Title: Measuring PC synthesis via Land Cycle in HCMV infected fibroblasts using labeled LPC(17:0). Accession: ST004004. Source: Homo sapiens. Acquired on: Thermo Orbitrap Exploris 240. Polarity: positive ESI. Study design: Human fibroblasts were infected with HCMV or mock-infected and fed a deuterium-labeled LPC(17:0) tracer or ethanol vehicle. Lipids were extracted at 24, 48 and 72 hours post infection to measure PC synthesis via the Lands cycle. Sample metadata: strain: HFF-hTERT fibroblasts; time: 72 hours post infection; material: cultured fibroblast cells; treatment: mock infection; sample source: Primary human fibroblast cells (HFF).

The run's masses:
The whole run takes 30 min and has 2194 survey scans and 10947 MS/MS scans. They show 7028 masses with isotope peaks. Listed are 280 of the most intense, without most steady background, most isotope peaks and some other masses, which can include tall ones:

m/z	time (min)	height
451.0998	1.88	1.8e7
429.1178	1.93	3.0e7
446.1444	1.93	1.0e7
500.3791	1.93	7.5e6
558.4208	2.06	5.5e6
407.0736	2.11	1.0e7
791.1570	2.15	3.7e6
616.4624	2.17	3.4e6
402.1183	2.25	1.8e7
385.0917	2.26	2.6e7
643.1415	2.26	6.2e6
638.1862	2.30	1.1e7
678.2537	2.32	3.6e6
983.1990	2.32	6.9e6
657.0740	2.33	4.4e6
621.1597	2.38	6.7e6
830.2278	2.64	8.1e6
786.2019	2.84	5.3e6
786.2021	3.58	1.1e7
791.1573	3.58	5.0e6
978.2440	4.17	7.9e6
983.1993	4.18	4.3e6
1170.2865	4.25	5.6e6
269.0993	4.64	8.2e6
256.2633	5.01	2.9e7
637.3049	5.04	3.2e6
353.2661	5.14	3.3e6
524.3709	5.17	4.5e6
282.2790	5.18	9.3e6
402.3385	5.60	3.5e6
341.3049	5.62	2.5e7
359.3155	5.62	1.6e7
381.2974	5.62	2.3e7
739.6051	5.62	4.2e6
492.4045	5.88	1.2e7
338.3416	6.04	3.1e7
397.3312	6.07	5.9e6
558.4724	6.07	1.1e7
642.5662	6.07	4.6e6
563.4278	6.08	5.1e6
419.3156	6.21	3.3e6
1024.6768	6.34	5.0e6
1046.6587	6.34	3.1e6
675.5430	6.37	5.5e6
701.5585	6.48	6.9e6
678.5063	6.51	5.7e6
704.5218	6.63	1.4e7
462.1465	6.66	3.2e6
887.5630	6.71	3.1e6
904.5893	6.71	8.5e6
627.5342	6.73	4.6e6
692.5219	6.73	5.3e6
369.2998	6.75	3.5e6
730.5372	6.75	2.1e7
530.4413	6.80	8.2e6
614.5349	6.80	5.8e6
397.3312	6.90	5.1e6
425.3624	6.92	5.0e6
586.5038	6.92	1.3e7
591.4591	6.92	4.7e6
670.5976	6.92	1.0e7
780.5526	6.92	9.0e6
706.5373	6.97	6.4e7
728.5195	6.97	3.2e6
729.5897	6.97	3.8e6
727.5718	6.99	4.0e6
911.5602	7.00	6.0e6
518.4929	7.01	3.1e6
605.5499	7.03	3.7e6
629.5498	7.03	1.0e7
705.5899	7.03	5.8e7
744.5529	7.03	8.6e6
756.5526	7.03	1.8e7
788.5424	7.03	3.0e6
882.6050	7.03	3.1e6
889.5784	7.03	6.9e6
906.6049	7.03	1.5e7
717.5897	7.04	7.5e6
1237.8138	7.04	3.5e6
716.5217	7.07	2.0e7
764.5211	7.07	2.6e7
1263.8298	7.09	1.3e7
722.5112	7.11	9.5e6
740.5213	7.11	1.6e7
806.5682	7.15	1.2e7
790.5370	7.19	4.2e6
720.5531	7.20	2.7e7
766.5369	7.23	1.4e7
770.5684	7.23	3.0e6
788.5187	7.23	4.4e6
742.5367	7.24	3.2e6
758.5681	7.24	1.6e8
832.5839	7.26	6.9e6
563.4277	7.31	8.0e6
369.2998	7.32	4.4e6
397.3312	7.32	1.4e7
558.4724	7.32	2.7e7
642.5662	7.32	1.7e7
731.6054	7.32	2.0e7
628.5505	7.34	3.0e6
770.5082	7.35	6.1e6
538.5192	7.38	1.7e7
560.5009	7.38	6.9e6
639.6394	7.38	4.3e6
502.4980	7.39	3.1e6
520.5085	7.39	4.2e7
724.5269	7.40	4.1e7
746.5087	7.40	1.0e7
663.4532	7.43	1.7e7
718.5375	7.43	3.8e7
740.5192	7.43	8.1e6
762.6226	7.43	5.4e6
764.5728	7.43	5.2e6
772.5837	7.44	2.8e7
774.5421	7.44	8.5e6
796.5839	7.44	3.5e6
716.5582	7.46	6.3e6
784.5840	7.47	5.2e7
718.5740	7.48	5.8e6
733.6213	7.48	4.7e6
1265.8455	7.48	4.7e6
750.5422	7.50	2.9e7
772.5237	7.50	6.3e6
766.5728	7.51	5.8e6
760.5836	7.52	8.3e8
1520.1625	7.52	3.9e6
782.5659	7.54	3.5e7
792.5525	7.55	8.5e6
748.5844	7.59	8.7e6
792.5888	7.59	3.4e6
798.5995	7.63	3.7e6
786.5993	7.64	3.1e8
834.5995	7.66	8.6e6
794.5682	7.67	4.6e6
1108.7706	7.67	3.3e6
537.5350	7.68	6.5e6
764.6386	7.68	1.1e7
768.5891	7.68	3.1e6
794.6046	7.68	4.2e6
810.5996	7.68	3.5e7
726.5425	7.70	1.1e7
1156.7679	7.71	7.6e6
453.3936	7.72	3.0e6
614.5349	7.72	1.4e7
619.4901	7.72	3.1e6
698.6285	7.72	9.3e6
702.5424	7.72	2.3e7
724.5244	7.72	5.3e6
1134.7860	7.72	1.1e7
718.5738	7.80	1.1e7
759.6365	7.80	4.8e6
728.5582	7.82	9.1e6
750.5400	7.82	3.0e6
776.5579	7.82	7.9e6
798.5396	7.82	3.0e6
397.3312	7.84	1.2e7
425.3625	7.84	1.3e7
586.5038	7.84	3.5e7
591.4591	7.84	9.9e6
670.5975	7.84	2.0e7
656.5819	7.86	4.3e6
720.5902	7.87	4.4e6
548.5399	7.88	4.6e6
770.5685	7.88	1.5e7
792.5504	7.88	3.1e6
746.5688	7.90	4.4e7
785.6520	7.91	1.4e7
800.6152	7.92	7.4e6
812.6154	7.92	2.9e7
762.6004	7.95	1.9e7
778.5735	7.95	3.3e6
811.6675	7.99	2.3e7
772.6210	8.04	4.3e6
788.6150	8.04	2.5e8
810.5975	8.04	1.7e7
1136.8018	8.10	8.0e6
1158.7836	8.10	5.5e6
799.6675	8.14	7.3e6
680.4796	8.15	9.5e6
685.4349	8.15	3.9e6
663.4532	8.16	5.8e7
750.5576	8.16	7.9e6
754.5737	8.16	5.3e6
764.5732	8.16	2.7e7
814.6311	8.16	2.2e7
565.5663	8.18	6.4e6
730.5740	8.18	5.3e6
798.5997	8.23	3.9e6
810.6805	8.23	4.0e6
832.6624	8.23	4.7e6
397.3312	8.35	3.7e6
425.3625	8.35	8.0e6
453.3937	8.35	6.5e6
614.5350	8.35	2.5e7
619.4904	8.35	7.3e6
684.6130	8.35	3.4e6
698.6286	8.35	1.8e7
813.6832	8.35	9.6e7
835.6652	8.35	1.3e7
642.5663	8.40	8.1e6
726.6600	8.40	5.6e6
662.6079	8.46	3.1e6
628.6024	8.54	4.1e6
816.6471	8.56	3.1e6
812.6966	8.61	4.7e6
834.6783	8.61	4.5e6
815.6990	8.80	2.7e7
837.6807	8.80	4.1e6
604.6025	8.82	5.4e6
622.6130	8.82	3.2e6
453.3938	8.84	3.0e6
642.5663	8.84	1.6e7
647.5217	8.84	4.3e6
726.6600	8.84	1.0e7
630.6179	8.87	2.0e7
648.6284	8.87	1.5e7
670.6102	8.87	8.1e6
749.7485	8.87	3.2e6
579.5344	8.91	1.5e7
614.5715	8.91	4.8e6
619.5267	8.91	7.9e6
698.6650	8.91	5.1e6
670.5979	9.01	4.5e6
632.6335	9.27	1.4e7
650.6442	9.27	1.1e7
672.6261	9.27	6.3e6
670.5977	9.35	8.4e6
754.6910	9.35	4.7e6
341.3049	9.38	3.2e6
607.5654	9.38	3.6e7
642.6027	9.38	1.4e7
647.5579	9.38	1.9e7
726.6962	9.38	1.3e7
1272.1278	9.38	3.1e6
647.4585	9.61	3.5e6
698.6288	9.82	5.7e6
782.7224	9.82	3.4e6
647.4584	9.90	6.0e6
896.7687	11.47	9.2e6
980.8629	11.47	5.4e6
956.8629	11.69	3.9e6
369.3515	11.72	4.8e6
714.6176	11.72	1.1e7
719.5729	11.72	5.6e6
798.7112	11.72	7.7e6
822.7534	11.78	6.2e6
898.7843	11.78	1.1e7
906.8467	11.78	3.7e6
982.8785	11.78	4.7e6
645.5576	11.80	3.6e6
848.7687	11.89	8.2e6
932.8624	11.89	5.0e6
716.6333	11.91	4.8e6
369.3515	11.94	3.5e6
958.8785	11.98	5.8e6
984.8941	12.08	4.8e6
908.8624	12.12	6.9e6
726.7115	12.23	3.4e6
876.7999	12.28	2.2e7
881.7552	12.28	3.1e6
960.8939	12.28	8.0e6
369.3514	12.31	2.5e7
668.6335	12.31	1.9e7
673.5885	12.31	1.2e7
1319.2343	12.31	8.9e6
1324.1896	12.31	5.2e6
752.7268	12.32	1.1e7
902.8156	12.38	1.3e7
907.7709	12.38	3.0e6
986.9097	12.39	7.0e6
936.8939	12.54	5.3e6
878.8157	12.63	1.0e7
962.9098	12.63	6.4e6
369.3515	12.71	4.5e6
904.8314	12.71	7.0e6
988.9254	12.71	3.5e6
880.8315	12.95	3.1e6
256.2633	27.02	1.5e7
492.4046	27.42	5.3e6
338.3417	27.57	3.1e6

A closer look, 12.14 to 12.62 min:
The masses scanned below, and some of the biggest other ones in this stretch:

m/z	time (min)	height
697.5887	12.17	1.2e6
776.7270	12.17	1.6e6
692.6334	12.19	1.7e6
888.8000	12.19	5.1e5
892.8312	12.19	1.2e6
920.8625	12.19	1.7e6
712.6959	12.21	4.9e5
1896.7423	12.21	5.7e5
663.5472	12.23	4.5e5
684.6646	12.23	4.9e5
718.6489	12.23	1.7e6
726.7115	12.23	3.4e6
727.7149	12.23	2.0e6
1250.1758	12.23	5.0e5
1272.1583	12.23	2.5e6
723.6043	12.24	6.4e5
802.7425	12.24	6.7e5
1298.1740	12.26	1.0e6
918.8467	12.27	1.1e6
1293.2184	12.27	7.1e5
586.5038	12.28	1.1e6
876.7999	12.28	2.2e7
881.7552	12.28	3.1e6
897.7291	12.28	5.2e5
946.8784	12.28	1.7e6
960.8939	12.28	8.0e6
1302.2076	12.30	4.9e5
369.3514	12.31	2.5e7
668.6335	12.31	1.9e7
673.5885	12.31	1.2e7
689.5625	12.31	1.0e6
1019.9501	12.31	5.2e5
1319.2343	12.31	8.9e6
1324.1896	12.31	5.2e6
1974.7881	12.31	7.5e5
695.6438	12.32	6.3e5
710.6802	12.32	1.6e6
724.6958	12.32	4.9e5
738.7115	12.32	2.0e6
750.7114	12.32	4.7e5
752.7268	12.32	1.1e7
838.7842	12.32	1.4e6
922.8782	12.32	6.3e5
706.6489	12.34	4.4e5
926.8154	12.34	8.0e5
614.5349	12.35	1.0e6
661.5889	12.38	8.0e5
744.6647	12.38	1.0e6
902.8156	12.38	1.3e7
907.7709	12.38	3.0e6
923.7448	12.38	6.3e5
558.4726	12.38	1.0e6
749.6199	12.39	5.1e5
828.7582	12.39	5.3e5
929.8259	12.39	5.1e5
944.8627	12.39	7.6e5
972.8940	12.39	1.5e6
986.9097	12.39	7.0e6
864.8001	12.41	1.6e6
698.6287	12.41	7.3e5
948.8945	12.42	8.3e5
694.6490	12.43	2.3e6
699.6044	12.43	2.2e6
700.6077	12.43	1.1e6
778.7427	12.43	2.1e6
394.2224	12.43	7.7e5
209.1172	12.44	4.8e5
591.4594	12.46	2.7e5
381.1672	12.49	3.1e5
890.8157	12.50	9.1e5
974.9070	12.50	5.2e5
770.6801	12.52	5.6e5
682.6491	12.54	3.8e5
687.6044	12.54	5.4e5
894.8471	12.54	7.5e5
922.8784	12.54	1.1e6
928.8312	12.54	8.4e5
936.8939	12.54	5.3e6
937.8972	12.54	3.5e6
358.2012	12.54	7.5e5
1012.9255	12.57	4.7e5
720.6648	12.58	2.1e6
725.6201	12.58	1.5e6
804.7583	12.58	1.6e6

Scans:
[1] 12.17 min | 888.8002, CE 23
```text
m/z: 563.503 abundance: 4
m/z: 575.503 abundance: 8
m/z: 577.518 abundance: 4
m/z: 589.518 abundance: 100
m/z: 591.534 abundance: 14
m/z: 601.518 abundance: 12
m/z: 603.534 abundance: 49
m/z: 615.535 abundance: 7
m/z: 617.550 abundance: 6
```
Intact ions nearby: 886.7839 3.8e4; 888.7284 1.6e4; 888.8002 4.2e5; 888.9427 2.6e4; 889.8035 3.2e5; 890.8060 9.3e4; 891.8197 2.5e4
Peaks explained: 603.534 C39H71O4+, 601.518 C39H69O4+, 591.534 C38H71O4+, 589.518 C38H69O4+. Level 3: TG 53:3 | C56H102O6 | [M+NH4]+.

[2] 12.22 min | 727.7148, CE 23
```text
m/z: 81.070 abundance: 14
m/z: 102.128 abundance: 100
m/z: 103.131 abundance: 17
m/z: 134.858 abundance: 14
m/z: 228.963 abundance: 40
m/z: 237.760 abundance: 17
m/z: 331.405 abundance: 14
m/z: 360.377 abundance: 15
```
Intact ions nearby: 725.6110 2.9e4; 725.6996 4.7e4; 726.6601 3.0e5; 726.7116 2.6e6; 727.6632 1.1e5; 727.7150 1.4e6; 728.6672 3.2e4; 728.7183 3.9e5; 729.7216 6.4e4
Tentative composition C49H92NO2+. What was isolated is the M+1 isotope of that ion.

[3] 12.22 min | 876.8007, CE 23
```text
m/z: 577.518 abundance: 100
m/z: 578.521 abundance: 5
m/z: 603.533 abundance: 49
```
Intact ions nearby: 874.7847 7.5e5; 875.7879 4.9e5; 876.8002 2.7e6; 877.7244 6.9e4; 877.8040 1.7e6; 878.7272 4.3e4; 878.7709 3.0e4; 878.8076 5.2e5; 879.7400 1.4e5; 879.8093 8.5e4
[M+NH4]+ of TG 52:2, C55H102O6 (rule-based lipid annotation).

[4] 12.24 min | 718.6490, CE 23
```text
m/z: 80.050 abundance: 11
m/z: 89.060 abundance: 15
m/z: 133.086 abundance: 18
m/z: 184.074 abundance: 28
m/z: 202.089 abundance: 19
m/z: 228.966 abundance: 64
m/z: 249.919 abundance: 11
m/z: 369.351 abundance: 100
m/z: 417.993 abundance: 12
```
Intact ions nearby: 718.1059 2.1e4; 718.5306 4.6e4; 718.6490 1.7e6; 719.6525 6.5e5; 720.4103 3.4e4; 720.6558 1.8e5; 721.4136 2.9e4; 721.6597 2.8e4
Fragments are those of a cholesteryl ester. Mass fits CE 22:4, C49H80O2, as [M+NH4]+.

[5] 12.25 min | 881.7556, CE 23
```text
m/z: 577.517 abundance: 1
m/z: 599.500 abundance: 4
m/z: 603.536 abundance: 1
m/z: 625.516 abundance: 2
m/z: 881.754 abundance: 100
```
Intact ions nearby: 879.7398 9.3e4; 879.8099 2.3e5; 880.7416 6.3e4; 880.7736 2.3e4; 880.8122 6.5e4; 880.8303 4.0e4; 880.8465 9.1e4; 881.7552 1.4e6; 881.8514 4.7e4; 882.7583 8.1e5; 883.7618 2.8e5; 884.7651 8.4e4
Comes out with scan 3, and the two masses fit one molecule, C55H102O6, as [M+NH4]+ there and [M+Na]+ here. That would make the ion C55H102NaO6+.

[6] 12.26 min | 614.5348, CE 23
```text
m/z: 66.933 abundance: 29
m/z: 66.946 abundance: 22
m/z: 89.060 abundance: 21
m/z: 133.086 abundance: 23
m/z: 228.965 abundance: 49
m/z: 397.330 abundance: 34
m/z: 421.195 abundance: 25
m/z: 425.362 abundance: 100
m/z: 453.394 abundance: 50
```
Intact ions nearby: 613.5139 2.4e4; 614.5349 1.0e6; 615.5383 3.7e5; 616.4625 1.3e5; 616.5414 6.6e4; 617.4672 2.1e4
Tentative composition C36H72NO6+.

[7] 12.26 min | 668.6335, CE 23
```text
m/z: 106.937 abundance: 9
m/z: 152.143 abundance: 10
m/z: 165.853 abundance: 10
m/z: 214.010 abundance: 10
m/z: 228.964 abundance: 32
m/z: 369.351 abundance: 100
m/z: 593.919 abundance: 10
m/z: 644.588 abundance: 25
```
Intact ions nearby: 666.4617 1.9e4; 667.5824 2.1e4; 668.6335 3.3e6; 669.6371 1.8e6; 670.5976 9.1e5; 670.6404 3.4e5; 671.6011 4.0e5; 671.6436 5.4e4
CE 18:1, C45H78O2, [M+NH4]+; cholesteryl ester by its class-specific fragments.

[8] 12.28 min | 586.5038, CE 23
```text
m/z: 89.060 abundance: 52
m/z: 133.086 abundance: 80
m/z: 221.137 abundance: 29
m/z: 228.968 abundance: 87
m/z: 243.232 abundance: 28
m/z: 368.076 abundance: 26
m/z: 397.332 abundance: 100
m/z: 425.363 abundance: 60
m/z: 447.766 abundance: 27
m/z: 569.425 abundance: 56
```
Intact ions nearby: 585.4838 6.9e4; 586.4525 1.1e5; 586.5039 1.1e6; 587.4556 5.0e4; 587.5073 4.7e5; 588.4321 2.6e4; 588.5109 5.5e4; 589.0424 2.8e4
Assigned product ions: 425.363 C26H49O4+, 397.332 C24H45O4+, 243.232 C15H31O2+. Tentative composition C34H68NO6+.

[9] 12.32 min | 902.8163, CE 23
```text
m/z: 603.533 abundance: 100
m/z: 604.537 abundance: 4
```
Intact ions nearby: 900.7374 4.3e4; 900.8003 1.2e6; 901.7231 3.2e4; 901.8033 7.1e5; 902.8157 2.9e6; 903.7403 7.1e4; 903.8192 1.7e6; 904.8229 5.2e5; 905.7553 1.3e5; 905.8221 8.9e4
[M+NH4]+ of TG 54:3, C57H104O6 (rule-based lipid annotation).

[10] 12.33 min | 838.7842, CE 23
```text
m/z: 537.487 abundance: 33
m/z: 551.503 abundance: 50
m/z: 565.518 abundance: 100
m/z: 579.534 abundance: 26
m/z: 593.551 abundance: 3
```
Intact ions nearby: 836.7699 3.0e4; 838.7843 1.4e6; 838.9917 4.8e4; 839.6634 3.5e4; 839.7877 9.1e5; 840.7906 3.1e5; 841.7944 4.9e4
Level 3: TG 49:0 | C52H100O6 | [M+NH4]+. Only the total of carbons and double bonds is known.

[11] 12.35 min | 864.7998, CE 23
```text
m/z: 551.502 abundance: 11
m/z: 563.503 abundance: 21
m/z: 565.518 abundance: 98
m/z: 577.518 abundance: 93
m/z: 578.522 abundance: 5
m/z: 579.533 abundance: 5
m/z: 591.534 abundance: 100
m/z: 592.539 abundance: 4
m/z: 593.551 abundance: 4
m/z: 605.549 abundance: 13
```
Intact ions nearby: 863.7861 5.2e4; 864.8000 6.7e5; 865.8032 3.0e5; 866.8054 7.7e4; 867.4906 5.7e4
[M+NH4]+ of TG 51:1, C54H102O6 (rule-based lipid annotation).

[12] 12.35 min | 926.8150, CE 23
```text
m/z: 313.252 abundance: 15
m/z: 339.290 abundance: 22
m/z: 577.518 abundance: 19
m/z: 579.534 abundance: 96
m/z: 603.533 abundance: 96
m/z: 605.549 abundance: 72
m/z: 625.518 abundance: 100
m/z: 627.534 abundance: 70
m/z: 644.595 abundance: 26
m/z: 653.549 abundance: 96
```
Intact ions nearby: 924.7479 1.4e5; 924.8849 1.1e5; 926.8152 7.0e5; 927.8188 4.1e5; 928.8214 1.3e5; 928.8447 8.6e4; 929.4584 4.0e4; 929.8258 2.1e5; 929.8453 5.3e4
[M+NH4]+ of TG 56:5, C59H104O6 (rule-based lipid annotation).

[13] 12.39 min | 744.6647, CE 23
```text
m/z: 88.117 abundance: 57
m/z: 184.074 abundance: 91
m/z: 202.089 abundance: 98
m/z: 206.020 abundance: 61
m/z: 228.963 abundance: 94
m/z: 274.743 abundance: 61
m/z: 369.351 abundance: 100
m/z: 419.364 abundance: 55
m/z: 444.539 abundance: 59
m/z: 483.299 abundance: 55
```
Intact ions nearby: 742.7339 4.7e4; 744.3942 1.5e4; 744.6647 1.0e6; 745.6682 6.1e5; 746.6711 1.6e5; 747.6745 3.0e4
Lipid: CE 24:5 (C51H82O2, [M+NH4]+).

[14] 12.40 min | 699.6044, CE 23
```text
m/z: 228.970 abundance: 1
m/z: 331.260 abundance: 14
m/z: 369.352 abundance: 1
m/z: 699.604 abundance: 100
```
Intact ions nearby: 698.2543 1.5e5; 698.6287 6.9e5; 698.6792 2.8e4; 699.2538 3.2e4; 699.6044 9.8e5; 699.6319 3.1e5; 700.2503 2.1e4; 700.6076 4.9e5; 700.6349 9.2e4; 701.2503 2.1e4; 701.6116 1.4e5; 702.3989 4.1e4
[M+Na]+ of CE 20:2, C47H80O2. (p = 0.90)

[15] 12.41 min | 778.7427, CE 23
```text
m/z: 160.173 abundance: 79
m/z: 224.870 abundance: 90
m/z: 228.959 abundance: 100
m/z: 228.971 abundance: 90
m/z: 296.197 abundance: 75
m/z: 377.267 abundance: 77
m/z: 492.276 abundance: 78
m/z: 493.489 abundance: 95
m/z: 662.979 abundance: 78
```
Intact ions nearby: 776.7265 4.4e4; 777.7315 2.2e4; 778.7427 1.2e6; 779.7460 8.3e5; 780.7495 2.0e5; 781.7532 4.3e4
Tentative composition C53H96NO2+. This scan alone may not settle the call. Some main peaks are unassigned, so the spectrum may be mixed.

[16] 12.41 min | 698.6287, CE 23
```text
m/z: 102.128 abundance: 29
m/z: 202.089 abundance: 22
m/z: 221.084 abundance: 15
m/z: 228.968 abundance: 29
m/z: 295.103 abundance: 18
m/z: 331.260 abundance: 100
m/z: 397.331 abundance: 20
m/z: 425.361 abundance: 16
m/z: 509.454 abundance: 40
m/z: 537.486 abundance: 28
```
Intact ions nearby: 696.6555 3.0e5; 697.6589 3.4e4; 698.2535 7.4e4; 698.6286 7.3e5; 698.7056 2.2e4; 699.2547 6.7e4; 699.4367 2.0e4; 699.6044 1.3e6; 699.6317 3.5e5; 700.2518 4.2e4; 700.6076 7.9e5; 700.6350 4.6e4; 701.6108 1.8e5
The ion is C42H84NO6+.

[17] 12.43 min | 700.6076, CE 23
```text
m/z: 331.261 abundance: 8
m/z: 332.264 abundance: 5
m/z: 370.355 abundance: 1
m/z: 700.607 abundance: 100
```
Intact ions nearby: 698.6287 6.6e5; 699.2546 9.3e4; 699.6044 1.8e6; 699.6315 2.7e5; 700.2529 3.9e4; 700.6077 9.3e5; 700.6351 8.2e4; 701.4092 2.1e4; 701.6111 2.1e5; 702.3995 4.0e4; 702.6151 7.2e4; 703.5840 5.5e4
Likely the lipid CE 20:2 (C47H80O2, [M+Na]+). What was isolated is the M+1 isotope of that ion. (p = 0.84)

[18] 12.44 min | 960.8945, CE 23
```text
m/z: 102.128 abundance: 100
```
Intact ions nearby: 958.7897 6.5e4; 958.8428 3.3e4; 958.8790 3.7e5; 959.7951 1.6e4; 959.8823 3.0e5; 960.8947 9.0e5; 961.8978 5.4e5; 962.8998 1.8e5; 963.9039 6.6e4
Tentative composition C61H118NO6+. (p = 0.82)

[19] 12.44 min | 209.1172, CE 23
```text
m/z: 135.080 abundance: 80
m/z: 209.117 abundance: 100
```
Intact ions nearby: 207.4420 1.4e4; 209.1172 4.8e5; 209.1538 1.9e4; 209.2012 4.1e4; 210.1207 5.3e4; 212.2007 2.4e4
Likely formula C12H16O3 ([M+H]+, ion C12H17O3+). (p = 0.84)

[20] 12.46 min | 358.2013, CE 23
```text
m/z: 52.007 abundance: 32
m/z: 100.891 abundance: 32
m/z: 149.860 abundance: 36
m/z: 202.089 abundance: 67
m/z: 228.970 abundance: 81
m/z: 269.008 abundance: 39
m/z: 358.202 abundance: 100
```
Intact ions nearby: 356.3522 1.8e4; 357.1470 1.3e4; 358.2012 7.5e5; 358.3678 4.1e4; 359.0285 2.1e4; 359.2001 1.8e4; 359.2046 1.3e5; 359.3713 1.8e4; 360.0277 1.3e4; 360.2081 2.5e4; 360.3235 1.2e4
The ion is C21H28NO4+. This scan alone may not settle the call.

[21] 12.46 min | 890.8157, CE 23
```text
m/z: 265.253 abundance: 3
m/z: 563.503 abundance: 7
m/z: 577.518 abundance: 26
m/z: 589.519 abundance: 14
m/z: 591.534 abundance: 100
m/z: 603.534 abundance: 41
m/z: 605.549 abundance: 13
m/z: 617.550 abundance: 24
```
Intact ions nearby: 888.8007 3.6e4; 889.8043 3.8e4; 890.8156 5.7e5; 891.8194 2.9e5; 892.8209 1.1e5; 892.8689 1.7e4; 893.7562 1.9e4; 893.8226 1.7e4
Peaks explained: 617.550 C40H73O4+, 603.534 C39H71O4+, 591.534 C38H71O4+, 577.518 C37H69O4+. [M+NH4]+ of TG 53:2, C56H104O6 (rule-based lipid annotation).

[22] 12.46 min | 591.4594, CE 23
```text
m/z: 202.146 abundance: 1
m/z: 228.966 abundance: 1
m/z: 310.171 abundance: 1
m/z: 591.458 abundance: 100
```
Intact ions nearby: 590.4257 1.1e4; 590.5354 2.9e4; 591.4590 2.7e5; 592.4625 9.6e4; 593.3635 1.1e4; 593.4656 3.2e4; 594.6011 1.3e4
The ion is C34H64NaO6+. This ion alone may not settle the call.

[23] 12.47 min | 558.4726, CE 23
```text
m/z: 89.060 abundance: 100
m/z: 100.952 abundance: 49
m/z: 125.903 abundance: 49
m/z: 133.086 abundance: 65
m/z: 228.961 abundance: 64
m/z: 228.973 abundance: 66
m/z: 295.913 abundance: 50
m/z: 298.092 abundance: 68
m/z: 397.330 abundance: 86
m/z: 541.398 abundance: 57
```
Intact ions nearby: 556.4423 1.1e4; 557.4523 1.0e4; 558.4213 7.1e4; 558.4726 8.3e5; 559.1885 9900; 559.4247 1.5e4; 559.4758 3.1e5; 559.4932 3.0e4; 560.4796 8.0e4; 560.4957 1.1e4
Tentative composition C32H64NO6+.

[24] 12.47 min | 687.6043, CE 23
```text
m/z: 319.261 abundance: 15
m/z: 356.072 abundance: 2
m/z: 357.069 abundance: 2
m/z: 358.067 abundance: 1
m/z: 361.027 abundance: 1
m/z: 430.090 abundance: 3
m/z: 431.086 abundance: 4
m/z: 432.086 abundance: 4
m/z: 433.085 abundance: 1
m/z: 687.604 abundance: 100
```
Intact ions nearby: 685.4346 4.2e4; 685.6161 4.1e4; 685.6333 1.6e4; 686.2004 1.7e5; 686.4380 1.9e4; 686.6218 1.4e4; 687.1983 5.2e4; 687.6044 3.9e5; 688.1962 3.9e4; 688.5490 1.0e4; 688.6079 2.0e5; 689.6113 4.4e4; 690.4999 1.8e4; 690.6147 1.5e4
A weak lead: CE 19:1, C46H80O2, [M+Na]+. (p = 0.55)

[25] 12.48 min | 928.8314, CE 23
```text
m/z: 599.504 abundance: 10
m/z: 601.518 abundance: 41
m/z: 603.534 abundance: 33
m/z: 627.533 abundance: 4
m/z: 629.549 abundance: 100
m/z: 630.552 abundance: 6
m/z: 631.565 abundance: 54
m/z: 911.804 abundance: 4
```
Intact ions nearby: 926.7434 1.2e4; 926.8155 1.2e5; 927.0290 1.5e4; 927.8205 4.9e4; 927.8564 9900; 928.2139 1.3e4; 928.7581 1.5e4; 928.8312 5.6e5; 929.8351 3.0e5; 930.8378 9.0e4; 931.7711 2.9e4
Level 3: TG 56:4 | C59H106O6 | [M+NH4]+. Only the total of carbons and double bonds is known.

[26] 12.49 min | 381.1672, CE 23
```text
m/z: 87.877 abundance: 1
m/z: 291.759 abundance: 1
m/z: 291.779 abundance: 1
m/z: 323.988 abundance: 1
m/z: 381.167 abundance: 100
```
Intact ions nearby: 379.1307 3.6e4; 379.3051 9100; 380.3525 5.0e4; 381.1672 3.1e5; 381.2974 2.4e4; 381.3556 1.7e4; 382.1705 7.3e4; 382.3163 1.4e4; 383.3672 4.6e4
Tentative composition C21H26NaO5+. This ion alone may not settle the call.

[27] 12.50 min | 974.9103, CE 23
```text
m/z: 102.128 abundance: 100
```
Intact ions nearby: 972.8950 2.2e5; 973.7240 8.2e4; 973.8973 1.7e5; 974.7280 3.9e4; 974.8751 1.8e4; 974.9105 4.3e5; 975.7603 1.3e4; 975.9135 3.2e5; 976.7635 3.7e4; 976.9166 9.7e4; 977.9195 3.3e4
Tentative composition C62H120NO6+. (p = 0.80)

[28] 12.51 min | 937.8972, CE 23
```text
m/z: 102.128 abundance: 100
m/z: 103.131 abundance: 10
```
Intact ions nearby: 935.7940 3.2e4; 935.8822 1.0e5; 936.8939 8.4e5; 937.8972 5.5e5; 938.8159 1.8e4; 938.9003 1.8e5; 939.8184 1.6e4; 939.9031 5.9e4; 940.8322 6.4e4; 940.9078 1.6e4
The ion is C59H118NO6+. What was isolated is the M+1 isotope of that ion. (p = 0.93)

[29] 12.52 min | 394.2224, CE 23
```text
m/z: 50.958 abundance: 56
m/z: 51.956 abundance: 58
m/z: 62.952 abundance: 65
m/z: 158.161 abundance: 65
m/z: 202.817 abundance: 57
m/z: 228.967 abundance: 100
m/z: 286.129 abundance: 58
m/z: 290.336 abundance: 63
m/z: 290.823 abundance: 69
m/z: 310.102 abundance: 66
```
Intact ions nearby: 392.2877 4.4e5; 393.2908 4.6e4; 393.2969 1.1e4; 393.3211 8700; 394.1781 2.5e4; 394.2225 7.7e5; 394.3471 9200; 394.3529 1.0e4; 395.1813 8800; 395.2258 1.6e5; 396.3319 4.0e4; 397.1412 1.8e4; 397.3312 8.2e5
Tentative composition C21H32NO6+. This scan alone may not settle the call. Some main peaks are unassigned, so the spectrum may be mixed.

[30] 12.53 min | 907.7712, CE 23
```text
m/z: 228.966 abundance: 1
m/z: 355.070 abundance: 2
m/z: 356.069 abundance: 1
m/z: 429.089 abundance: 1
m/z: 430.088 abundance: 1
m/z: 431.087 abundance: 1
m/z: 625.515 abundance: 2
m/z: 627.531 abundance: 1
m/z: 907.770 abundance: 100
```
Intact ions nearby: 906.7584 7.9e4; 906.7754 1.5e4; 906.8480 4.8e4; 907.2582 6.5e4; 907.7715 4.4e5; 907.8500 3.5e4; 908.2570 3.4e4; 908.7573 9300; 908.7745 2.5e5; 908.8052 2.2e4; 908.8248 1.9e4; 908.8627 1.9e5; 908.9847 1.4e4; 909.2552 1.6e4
This mass peaks at the same time as that of scan 9, and together they fit one molecule, C57H104O6, as [M+NH4]+ there and [M+Na]+ here. The ion is then C57H104NaO6+.

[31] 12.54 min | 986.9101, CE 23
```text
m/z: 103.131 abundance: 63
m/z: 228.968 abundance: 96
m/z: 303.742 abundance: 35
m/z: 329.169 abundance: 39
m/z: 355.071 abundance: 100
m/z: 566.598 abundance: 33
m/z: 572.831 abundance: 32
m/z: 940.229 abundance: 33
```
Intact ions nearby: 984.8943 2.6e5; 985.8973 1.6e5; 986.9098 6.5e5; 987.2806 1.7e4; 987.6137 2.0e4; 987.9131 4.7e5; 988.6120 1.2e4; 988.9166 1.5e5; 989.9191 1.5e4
Tentative composition C63H120NO6+. Some main peaks are unassigned, so the spectrum may be mixed.

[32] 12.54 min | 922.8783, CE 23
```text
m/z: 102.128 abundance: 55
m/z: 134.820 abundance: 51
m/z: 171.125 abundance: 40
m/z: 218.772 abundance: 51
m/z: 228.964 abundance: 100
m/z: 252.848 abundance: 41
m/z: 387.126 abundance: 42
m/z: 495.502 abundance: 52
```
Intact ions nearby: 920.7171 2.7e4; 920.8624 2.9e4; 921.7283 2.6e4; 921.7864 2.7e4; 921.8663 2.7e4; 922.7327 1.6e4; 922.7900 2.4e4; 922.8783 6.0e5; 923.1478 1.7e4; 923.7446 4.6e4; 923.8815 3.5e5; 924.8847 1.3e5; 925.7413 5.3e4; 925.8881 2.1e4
Tentative composition C58H116NO6+.

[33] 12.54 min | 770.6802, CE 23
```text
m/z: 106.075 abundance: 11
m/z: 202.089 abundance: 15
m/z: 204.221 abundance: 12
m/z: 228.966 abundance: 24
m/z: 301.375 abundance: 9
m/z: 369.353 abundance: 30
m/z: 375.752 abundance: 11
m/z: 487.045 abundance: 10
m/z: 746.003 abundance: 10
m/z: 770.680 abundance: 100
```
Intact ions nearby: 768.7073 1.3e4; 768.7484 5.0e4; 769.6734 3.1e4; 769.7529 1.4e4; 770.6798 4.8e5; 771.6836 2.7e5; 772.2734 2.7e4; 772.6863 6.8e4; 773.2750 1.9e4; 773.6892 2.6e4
A weak lead: CE 26:6, C53H84O2, [M+NH4]+.

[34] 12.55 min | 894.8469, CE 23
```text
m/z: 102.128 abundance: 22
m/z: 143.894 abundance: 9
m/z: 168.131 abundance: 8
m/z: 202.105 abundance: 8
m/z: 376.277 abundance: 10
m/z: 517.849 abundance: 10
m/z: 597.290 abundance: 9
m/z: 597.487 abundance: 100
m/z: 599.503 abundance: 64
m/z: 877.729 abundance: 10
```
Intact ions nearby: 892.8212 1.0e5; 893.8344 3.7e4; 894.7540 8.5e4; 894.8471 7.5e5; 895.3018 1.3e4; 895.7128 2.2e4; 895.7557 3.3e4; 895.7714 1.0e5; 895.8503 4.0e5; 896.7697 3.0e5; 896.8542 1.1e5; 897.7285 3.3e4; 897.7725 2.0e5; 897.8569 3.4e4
Tentative composition C56H112NO6+. Some main peaks are unassigned, so the spectrum may be mixed.

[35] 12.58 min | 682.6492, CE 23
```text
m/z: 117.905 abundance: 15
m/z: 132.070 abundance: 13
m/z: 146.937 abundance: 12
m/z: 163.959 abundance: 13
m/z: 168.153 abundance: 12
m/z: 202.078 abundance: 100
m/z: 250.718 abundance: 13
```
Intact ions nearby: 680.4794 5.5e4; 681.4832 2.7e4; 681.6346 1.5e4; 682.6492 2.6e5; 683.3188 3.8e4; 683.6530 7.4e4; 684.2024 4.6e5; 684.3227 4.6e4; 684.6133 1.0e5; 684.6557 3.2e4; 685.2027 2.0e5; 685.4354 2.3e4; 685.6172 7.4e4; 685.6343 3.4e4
Appears at about the same time as scan 24, and the two masses fit one molecule, C46H80O2, as [M+Na]+ there and [M+NH4]+ here. So this ion is probably C46H84NO2+.

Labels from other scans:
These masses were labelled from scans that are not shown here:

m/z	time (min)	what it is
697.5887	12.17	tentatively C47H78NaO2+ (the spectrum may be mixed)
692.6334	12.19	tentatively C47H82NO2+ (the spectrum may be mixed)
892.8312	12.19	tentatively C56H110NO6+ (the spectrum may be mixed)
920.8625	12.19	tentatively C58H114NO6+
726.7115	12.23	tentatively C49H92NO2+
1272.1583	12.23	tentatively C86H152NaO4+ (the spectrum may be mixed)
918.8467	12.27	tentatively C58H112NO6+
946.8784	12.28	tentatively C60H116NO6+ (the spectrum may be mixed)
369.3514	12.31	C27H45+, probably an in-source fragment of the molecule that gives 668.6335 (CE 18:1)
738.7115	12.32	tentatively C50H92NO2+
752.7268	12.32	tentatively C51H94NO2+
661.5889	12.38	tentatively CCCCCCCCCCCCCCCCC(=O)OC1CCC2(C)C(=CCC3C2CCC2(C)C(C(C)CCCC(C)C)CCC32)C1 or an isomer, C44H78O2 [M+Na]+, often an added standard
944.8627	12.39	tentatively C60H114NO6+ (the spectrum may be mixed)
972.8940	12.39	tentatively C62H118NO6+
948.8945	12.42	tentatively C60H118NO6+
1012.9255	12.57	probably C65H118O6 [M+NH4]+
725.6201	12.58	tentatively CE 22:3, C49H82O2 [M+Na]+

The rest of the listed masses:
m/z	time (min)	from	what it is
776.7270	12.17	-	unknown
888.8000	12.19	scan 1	TG 53:3, C56H102O6 [M+NH4]+
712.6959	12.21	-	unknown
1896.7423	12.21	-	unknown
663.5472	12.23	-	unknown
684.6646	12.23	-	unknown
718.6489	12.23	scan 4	CE 22:4, C49H80O2 [M+NH4]+
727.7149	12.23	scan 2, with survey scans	probably an isotope peak of 726.7115
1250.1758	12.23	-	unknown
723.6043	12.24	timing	probably [M+Na]+ of the molecule that gives 718.6489 (CE 22:4)
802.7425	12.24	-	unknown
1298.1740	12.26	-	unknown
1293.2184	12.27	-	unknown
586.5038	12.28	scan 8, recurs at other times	tentatively C34H68NO6+ (perhaps background, or a peak's tail)
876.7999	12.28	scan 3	TG 52:2, C55H102O6 [M+NH4]+
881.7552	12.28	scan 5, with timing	probably [M+Na]+ of the molecule that gives 876.7999 (TG 52:2)
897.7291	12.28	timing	probably [M+K]+ of the molecule that gives 876.7999 (TG 52:2)
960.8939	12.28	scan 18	tentatively C61H118NO6+
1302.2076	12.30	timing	probably [2M+H]+ of the molecule that gives 668.6335 (CE 18:1)
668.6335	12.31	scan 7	CE 18:1, C45H78O2 [M+NH4]+
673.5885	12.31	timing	probably [M+Na]+ of the molecule that gives 668.6335 (CE 18:1)
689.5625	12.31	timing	probably [M+K]+ of the molecule that gives 668.6335 (CE 18:1)
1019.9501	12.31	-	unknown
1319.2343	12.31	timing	probably [2M+NH4]+ of the molecule that gives 668.6335 (CE 18:1)
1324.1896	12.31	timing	probably [2M+Na]+ of the molecule that gives 668.6335 (CE 18:1)
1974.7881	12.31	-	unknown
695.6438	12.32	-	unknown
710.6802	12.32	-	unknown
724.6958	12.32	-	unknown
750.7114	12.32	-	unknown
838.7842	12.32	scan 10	TG 49:0, C52H100O6 [M+NH4]+
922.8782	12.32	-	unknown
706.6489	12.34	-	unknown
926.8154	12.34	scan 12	TG 56:5, C59H104O6 [M+NH4]+
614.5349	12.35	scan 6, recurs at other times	tentatively C36H72NO6+ (perhaps background, or a peak's tail)
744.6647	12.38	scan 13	CE 24:5, C51H82O2 [M+NH4]+
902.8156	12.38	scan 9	TG 54:3, C57H104O6 [M+NH4]+
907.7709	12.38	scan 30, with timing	probably [M+Na]+ of the molecule that gives 902.8156 (TG 54:3)
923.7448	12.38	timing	probably [M+K]+ of the molecule that gives 902.8156 (TG 54:3)
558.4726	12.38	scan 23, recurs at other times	tentatively C32H64NO6+ (perhaps background, or a peak's tail)
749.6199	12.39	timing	probably [M+Na]+ of the molecule that gives 744.6647 (CE 24:5)
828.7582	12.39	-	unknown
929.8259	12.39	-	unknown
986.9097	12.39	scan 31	tentatively C63H120NO6+ (the spectrum may be mixed)
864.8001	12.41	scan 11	TG 51:1, C54H102O6 [M+NH4]+
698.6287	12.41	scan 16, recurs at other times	probably C42H84NO6+ (perhaps background, or a peak's tail)
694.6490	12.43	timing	probably [M+NH4]+ of the molecule that gives 699.6044 (CE 20:2)
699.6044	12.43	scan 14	CE 20:2, C47H80O2 [M+Na]+
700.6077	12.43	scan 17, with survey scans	probably an isotope peak of 699.6044
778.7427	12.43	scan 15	tentatively C53H96NO2+ (the spectrum may be mixed)
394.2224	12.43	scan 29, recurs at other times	tentatively C21H32NO6+ (the spectrum may be mixed) (perhaps background, or a peak's tail)
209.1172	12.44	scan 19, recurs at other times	probably C12H16O3 [M+H]+ (perhaps background, or a peak's tail)
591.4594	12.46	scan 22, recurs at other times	probably C34H64NaO6+ (perhaps background, or a peak's tail)
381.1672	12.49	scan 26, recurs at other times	tentatively C21H26NaO5+ (perhaps background, or a peak's tail)
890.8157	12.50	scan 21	TG 53:2, C56H104O6 [M+NH4]+
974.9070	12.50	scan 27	tentatively C62H120NO6+
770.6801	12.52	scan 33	tentatively CE 26:6, C53H84O2 [M+NH4]+
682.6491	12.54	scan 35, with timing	probably [M+NH4]+ of the molecule that gives 687.6044 (tentatively CE 19:1)
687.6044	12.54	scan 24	tentatively CE 19:1, C46H80O2 [M+Na]+
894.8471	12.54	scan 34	tentatively C56H112NO6+ (the spectrum may be mixed)
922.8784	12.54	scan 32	tentatively C58H116NO6+
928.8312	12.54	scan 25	TG 56:4, C59H106O6 [M+NH4]+
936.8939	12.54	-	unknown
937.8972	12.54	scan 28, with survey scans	probably an isotope peak of 936.8939
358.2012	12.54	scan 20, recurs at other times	probably C21H28NO4+ (perhaps background, or a peak's tail)
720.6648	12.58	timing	probably [M+NH4]+ of the molecule that gives 725.6201 (tentatively CE 22:3)
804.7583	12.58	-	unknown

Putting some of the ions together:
- At 12.23 min, 2 masses probably come from one molecule, CE 22:4 (C49H80O2): 718.6489 [M+NH4]+ and 723.6043 [M+Na]+.
- At 12.28 min, 3 masses probably come from one molecule, TG 52:2 (C55H102O6): 876.7999 [M+NH4]+, 881.7552 [M+Na]+ and 897.7291 [M+K]+.
- At 12.31 min, 7 masses probably come from one molecule, CE 18:1 (C45H78O2): 668.6335 [M+NH4]+, 673.5885 [M+Na]+, 689.5625 [M+K]+, 1302.2076 [2M+H]+, 1324.1896 [2M+Na]+, 1319.2343 [2M+NH4]+ and 369.3514 fragment.
- At 12.38 min, 3 masses probably come from one molecule, TG 54:3 (C57H104O6): 902.8156 [M+NH4]+, 907.7709 [M+Na]+ and 923.7448 [M+K]+.
- At 12.38 min, 2 masses probably come from one molecule, CE 24:5 (C51H82O2): 744.6647 [M+NH4]+ and 749.6199 [M+Na]+.
- At 12.43 min, 2 masses probably come from one molecule, CE 20:2 (C47H80O2): 699.6044 [M+Na]+ and 694.6490 [M+NH4]+.
- At 12.54 min, 2 masses probably come from one molecule, tentatively CE 19:1 (C46H80O2): 687.6044 [M+Na]+ and 682.6491 [M+NH4]+.
- At 12.58 min, 2 masses probably come from one molecule, tentatively CE 22:3 (C49H82O2): 725.6201 [M+Na]+ and 720.6648 [M+NH4]+.